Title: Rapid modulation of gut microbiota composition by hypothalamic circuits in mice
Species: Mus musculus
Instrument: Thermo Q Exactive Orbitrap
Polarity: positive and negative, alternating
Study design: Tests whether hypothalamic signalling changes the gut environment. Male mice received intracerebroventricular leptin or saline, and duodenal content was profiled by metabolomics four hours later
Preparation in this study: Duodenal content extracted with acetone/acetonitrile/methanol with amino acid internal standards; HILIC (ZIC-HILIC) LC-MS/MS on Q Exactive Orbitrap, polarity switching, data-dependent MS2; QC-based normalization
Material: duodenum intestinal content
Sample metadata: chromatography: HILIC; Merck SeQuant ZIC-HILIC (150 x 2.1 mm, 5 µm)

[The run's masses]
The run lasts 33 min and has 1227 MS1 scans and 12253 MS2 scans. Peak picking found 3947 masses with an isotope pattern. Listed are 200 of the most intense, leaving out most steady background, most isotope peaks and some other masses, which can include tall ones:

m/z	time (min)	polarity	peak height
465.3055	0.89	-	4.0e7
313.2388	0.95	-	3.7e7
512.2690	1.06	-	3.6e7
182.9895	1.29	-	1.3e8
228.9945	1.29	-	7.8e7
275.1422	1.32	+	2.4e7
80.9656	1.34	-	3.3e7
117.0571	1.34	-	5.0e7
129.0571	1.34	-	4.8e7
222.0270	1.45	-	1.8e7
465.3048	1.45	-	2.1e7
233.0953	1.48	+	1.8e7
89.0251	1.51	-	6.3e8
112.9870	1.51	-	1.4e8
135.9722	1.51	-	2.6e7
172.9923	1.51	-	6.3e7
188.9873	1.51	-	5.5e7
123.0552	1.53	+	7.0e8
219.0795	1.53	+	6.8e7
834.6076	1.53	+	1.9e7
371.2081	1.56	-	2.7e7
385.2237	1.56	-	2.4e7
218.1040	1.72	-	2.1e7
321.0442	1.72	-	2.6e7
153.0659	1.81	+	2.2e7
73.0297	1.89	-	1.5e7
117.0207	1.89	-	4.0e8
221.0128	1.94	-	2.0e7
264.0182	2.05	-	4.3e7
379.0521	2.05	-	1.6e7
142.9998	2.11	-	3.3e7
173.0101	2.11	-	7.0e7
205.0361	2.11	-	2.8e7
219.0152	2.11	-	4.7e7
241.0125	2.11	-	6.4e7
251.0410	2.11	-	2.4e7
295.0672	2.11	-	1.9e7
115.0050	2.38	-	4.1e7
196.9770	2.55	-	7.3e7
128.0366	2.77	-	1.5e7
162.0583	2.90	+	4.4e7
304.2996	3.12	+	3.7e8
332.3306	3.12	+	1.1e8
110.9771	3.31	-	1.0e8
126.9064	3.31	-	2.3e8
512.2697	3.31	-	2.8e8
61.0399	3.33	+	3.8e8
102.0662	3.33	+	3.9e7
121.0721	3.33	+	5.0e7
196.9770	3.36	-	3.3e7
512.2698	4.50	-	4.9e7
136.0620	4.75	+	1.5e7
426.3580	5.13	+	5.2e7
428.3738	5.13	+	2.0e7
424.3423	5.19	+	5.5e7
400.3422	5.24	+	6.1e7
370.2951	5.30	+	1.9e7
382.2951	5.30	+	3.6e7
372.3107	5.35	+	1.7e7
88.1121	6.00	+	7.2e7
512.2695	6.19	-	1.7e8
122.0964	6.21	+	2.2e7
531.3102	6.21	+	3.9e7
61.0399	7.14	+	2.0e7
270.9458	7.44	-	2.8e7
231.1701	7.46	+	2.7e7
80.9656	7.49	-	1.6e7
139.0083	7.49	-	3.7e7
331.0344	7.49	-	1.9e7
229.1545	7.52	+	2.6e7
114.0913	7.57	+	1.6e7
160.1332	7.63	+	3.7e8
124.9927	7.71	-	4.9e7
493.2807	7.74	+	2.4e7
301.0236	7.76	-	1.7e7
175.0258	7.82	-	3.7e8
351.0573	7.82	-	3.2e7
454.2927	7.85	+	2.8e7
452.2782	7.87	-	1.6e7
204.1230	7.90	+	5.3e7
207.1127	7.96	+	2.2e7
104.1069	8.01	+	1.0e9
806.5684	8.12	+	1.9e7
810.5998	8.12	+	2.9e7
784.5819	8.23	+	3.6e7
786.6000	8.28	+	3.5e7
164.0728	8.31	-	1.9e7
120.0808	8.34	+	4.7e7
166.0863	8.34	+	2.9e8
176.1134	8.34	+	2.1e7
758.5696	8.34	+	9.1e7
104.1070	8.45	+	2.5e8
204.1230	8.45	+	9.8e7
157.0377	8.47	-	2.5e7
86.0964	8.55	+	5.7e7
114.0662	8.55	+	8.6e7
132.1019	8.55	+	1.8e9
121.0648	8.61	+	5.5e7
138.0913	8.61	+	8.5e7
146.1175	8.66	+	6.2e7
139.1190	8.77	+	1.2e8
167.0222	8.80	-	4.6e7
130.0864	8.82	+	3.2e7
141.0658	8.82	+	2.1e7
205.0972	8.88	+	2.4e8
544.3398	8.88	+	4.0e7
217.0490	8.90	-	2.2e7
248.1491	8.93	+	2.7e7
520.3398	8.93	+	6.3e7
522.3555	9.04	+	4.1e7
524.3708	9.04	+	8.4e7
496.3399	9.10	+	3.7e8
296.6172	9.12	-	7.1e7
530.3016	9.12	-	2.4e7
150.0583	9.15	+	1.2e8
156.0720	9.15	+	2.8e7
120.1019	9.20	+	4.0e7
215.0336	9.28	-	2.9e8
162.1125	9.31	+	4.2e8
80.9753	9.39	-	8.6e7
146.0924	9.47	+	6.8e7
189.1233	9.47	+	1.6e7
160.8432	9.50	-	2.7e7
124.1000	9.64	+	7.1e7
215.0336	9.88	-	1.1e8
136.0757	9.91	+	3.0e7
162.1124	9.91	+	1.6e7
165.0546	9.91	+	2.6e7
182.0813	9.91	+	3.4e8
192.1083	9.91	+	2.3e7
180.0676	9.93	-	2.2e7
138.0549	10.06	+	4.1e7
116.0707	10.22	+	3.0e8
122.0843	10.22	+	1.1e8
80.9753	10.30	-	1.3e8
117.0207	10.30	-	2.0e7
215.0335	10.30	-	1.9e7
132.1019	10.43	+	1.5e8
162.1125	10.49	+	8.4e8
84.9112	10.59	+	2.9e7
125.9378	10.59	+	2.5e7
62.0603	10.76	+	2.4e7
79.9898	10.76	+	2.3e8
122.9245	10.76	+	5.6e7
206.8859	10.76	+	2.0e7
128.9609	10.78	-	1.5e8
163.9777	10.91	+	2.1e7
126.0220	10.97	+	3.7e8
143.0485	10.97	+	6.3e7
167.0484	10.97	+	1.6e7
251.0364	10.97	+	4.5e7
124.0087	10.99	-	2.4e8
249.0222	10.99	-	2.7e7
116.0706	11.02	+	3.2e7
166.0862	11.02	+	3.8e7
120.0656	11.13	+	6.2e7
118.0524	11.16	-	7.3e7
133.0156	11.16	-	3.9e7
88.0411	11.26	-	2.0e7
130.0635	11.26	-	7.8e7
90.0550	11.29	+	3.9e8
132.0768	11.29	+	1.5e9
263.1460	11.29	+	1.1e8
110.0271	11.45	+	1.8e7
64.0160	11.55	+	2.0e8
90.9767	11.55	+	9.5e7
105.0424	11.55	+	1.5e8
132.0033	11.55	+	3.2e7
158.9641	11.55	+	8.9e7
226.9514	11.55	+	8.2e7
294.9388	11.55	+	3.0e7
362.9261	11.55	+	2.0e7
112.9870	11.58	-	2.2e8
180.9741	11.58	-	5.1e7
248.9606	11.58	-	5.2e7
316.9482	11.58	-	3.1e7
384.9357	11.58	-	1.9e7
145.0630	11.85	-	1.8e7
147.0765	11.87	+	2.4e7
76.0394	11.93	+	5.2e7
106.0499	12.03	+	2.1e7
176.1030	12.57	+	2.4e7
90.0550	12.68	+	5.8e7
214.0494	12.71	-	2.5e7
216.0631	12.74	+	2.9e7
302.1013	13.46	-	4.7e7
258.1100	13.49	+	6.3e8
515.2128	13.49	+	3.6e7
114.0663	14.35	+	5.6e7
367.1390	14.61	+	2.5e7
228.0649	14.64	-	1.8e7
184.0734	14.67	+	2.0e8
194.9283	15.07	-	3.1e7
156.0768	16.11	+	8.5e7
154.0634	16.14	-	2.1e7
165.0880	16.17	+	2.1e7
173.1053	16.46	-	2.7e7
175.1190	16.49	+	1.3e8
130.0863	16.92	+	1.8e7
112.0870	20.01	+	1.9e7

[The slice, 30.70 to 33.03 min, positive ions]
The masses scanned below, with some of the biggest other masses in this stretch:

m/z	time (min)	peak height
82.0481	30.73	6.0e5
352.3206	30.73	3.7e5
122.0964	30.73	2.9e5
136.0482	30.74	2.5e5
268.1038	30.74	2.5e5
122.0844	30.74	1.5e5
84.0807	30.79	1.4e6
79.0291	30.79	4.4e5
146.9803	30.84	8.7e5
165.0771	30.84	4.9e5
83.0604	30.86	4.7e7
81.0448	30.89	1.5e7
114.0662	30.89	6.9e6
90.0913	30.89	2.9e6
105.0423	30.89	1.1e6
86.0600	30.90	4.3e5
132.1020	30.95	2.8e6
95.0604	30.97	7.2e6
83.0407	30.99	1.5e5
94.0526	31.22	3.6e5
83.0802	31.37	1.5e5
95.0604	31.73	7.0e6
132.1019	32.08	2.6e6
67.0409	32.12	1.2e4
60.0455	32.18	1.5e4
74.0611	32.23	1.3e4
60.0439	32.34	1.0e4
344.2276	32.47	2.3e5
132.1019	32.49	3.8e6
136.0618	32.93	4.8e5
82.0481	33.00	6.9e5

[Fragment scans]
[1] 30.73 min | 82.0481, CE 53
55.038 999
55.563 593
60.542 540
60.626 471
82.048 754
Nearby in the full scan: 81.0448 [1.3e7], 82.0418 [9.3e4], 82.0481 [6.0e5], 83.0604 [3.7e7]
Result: Neutral losses: HCN to 55.038. Composition C4H5N2+; not identified further. What was isolated is the M+1 isotope of that ion.

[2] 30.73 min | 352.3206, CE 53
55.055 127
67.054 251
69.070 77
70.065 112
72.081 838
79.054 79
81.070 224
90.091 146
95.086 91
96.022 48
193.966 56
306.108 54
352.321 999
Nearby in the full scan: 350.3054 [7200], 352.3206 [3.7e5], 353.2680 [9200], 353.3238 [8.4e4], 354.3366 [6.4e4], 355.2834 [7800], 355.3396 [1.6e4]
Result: [M+H]+ of C22H41NO2; a weak lead is 2-(dimethylamino)ethyl (9Z,12Z)-octadeca-9,12-dienoate, CCCCCC=CCC=CCCCCCCCC(=O)OCCN(C)C or something close to it. (p = 0.55) Likely class: Fatty Acyls.

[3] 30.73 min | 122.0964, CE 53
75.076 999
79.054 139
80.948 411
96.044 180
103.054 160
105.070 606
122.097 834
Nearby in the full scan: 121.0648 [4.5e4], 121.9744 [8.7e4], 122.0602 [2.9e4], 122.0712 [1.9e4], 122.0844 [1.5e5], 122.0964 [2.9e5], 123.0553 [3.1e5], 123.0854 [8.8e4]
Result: Neutral losses: NH3 to 105.070. Composition C8H12N+; not identified further. The spectrum may be mixed.

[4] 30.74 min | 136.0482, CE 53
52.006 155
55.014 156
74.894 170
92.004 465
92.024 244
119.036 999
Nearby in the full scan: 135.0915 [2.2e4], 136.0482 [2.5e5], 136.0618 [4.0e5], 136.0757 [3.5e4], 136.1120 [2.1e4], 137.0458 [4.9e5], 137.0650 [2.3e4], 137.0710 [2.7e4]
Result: Composition C4H7N3NaO+; not identified further. This ion alone may not settle the call. The spectrum may be mixed.

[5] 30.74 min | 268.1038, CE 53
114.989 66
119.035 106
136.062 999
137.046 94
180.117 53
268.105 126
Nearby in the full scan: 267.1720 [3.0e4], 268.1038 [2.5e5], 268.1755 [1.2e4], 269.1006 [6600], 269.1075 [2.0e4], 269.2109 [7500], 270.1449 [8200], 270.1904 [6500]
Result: Neutral losses: C5H8O4 to 136.062. Likely Adenosine, Nc1ncnc2c1ncn2C1OC(CO)C(O)C1O (C10H13N5O4, [M+H]+). (p = 0.84). Likely class: Purine nucleosides.
Ranked candidates for C10H13N5O4 [M+H]+:
- Adenosine, Nc1ncnc2c1ncn2C1OC(CO)C(O)C1O 84%
- other 16%

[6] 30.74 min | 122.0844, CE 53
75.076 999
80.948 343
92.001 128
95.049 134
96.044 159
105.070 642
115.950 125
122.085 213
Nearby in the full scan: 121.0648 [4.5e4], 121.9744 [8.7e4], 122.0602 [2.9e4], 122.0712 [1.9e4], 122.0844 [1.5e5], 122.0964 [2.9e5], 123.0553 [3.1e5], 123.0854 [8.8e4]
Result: Not annotated. The spectrum may be mixed.

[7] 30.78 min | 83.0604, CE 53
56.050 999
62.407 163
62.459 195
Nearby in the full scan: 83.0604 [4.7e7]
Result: Neutral losses: HCN to 56.050. Likely formula C4H6N2 ([M+H]+, ion C4H7N2+). A better scan would help confirm this. (p = 0.71).
Ranked candidates for C4H6N2 [M+H]+:
- Fomepizole, Cc1cn[nH]c1 33%
- 1-Methylimidazole, Cn1ccnc1 7%
- 4-methylimidazole, Cc1cnc[nH]1 3%
- other 57%

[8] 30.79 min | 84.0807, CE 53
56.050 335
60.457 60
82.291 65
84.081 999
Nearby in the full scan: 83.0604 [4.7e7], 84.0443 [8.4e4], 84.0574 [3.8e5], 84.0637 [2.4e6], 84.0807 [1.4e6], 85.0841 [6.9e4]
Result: Neutral losses: C2H4 to 56.050. Composition C5H10N+; not identified further. A better scan would help confirm this. (p = 0.98) The spectrum may be mixed.
Ranked candidates for C5H11NO [M+H-H2O]+:
- Isovaleramide, CC(C)CC(N)=O 18%
- N-Butylformamide, CCCCNC=O 4%
- other 78%

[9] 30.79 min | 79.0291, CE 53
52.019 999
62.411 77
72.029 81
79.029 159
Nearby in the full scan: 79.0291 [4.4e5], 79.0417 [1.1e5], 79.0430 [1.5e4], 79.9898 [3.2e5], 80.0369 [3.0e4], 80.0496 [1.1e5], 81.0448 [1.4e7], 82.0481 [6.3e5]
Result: Neutral losses: HCN to 52.019. Composition C4H3N2+; not identified further. A better scan would help confirm this. (p = 0.93).
Ranked candidates for C4H2N2 [M+H]+:
- fumaronitrile, N#CC=CC#N 10%
- other 90%

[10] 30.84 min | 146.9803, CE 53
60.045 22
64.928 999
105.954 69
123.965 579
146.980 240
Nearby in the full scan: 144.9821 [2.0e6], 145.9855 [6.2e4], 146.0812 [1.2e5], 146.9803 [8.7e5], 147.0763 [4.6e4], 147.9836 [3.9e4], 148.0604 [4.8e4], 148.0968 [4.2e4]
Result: Reads as inorganic or metal-containing ion. (p = 0.80)

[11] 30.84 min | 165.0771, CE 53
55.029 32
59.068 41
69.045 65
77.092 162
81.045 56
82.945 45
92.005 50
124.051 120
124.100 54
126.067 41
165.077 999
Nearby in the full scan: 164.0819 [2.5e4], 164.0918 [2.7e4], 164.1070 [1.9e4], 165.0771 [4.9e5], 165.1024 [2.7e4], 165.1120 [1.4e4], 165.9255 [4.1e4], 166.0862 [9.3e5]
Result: Composition C7H9N4O+; not identified further.

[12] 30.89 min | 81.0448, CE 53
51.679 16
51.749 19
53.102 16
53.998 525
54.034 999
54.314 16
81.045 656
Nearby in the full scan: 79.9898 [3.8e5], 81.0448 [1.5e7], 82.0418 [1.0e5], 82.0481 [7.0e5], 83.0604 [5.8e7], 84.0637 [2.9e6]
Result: Neutral losses: HCN to 54.034. Likely formula C4H4N2 ([M+H]+, ion C4H5N2+). (p = 0.88).
Ranked candidates for C4H4N2 [M+H]+:
- Pyrimidine, c1cncnc1 15%
- Pyridazine, c1ccnnc1 7%
- Pyrazine, c1cnccn1 7%
- other 71%

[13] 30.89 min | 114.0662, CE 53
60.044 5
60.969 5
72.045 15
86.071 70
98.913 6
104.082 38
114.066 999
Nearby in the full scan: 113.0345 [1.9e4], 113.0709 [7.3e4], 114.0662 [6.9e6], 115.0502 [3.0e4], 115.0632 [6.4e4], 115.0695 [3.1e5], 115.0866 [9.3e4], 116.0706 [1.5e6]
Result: Neutral losses: CO to 86.071. Likely Creatinine, CN1CC(=O)NC1=N (C4H7N3O, [M+H]+). (p = 0.71).
Ranked candidates:
- Creatinine, CN1CC(=O)NC1=N as [M+H]+ 71%
- Creatine, CN(CC(=O)O)C(=N)N as [M+H-H2O]+ 5%
- other 24%

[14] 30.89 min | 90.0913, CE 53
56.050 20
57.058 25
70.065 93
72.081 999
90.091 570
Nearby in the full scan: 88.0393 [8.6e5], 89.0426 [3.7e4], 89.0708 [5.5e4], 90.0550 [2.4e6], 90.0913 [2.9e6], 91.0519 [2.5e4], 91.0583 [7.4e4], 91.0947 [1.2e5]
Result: Neutral losses: H2O to 72.081. Likely Dimethylethanolamine, CN(C)CCO (C4H11NO, [M+H]+). (p = 0.77).
Ranked candidates for C4H11NO [M+H]+:
- Dimethylethanolamine, CN(C)CCO 77%
- other 23%

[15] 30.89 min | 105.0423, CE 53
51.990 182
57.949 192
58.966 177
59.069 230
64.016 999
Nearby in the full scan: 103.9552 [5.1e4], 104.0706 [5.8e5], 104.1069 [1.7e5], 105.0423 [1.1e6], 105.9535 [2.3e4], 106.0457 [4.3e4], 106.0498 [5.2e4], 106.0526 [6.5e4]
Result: Tentative composition C4H6N2Na+. (p = 0.51)

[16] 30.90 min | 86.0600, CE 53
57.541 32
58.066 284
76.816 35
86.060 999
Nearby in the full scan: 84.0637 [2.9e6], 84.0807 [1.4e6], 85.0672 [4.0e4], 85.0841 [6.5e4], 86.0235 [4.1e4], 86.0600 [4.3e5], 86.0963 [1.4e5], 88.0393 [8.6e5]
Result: Neutral losses: CO to 58.066. Composition C4H8NO+; not identified further. A better scan would help confirm this. (p = 0.97).
Ranked candidates for C4H7NO [M+H]+:
- 1,3-dimethylaziridin-2-one, CC1C(=O)N1C 22%
- 3-ethylaziridin-2-one, CCC1NC1=O 7%
- 3,3-dimethylaziridin-2-one, CC1(C)NC1=O 4%
- other 67%

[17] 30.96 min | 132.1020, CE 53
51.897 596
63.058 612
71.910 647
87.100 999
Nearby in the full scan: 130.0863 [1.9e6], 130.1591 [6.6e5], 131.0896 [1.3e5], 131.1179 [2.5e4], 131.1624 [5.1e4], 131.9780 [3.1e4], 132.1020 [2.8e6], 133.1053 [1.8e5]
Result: Composition C6H14NO2+; not identified further. Much of the strong signal is not assigned to this ion.

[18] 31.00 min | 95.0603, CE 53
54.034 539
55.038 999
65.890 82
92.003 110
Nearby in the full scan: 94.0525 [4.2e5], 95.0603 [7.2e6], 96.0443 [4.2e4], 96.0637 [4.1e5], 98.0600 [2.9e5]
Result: Composition C5H7N2+; not identified further. Much of the strong signal is not assigned to this ion.

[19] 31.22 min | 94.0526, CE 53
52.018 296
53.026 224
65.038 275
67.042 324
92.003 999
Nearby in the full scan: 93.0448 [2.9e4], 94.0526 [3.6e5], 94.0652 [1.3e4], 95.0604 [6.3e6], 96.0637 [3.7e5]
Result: Neutral losses: HCN to 67.042. Fragments with one fitting formula: 52.018 C3H2N+.

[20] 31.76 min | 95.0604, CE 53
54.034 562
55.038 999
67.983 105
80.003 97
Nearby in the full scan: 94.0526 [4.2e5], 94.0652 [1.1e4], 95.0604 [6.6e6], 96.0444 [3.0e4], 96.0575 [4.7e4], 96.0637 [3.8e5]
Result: Tentative composition C5H7N2+. Much of the strong signal is not assigned to this ion.

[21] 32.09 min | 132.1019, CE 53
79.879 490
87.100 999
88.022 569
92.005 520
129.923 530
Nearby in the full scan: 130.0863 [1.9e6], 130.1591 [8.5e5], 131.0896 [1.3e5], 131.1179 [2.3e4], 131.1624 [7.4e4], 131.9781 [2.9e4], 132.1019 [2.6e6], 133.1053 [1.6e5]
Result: Composition C6H14NO2+; not identified further. Much of the strong signal is not assigned to this ion.

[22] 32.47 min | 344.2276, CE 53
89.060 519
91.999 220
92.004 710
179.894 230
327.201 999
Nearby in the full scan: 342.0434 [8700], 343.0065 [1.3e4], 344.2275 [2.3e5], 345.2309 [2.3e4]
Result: Composition C14H34NO8+; not identified further. (p = 0.96)

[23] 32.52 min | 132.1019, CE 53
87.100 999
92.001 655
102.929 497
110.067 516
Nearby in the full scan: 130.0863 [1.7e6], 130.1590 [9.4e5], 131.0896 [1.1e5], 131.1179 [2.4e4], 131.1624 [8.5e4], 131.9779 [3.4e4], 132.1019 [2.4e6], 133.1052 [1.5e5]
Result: Composition C6H14NO2+; not identified further. Much of the strong signal is not assigned to this ion.

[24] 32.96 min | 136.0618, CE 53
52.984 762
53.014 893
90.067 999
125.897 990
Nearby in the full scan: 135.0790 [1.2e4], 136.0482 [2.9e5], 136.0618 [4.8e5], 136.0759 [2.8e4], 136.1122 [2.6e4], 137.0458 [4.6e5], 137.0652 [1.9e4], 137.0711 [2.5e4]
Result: Tentative composition C5H6N5+. Much of the strong signal is not assigned to this ion.

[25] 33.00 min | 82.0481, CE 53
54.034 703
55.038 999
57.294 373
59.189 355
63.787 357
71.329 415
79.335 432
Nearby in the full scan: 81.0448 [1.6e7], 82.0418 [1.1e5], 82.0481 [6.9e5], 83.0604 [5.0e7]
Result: Neutral losses: HCN to 55.038. Composition C4H5N2+; not identified further. What was isolated is the M+1 isotope of that ion.

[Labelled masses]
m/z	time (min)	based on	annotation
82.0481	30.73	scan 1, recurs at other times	perhaps an isotope peak of C4H5N2+ (perhaps background, or a peak's tail)
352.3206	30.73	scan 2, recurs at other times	tentatively 2-(dimethylamino)ethyl (9Z,12Z)-octadeca-9,12-dienoate or an isomer, C22H41NO2 [M+H]+ (perhaps background, or a peak's tail)
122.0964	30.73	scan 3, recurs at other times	probably C8H12N+ (the spectrum may be mixed) (perhaps background, or a peak's tail)
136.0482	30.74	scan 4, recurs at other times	probably C4H7N3NaO+ (the spectrum may be mixed) (perhaps background, or a peak's tail)
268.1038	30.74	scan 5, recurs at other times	likely Adenosine, C10H13N5O4 [M+H]+ (perhaps background, or a peak's tail)
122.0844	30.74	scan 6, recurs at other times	unlabelled (perhaps background, or a peak's tail)
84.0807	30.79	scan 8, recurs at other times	probably C5H10N+ (the spectrum may be mixed) (perhaps background, or a peak's tail)
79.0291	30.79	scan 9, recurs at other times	probably C4H3N2+ (perhaps background, or a peak's tail)
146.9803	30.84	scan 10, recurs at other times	probably an inorganic or metal-containing ion (perhaps background, or a peak's tail)
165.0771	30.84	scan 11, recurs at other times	probably C7H9N4O+ (perhaps background, or a peak's tail)
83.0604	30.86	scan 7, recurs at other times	probably C4H6N2 [M+H]+ (perhaps background, or a peak's tail)
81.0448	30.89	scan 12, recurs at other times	probably C4H4N2 [M+H]+ (perhaps background, or a peak's tail)
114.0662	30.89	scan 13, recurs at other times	likely Creatinine, C4H7N3O [M+H]+ (perhaps background, or a peak's tail)
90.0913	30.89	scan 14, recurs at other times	likely Dimethylethanolamine, C4H11NO [M+H]+ (perhaps background, or a peak's tail)
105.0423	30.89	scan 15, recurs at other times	tentatively C4H6N2Na+ (perhaps background, or a peak's tail)
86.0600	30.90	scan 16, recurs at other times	probably C4H8NO+ (perhaps background, or a peak's tail)
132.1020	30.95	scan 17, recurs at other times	probably C6H14NO2+ (the spectrum may be mixed) (perhaps background, or a peak's tail)
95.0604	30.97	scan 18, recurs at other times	probably C5H7N2+ (the spectrum may be mixed) (perhaps background, or a peak's tail)
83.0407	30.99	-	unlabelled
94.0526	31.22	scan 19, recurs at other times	unlabelled (perhaps background, or a peak's tail)
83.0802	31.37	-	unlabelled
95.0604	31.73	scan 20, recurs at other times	tentatively C5H7N2+ (the spectrum may be mixed) (perhaps background, or a peak's tail)
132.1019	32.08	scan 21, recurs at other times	probably C6H14NO2+ (the spectrum may be mixed) (perhaps background, or a peak's tail)
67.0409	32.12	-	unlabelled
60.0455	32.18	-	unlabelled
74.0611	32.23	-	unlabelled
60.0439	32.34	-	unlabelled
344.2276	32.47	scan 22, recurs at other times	C14H34NO8+ (perhaps background, or a peak's tail)
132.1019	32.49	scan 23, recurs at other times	probably C6H14NO2+ (the spectrum may be mixed) (perhaps background, or a peak's tail)
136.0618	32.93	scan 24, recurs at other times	tentatively C5H6N5+ (the spectrum may be mixed) (perhaps background, or a peak's tail)
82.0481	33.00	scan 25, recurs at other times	perhaps an isotope peak of C4H5N2+ (perhaps background, or a peak's tail)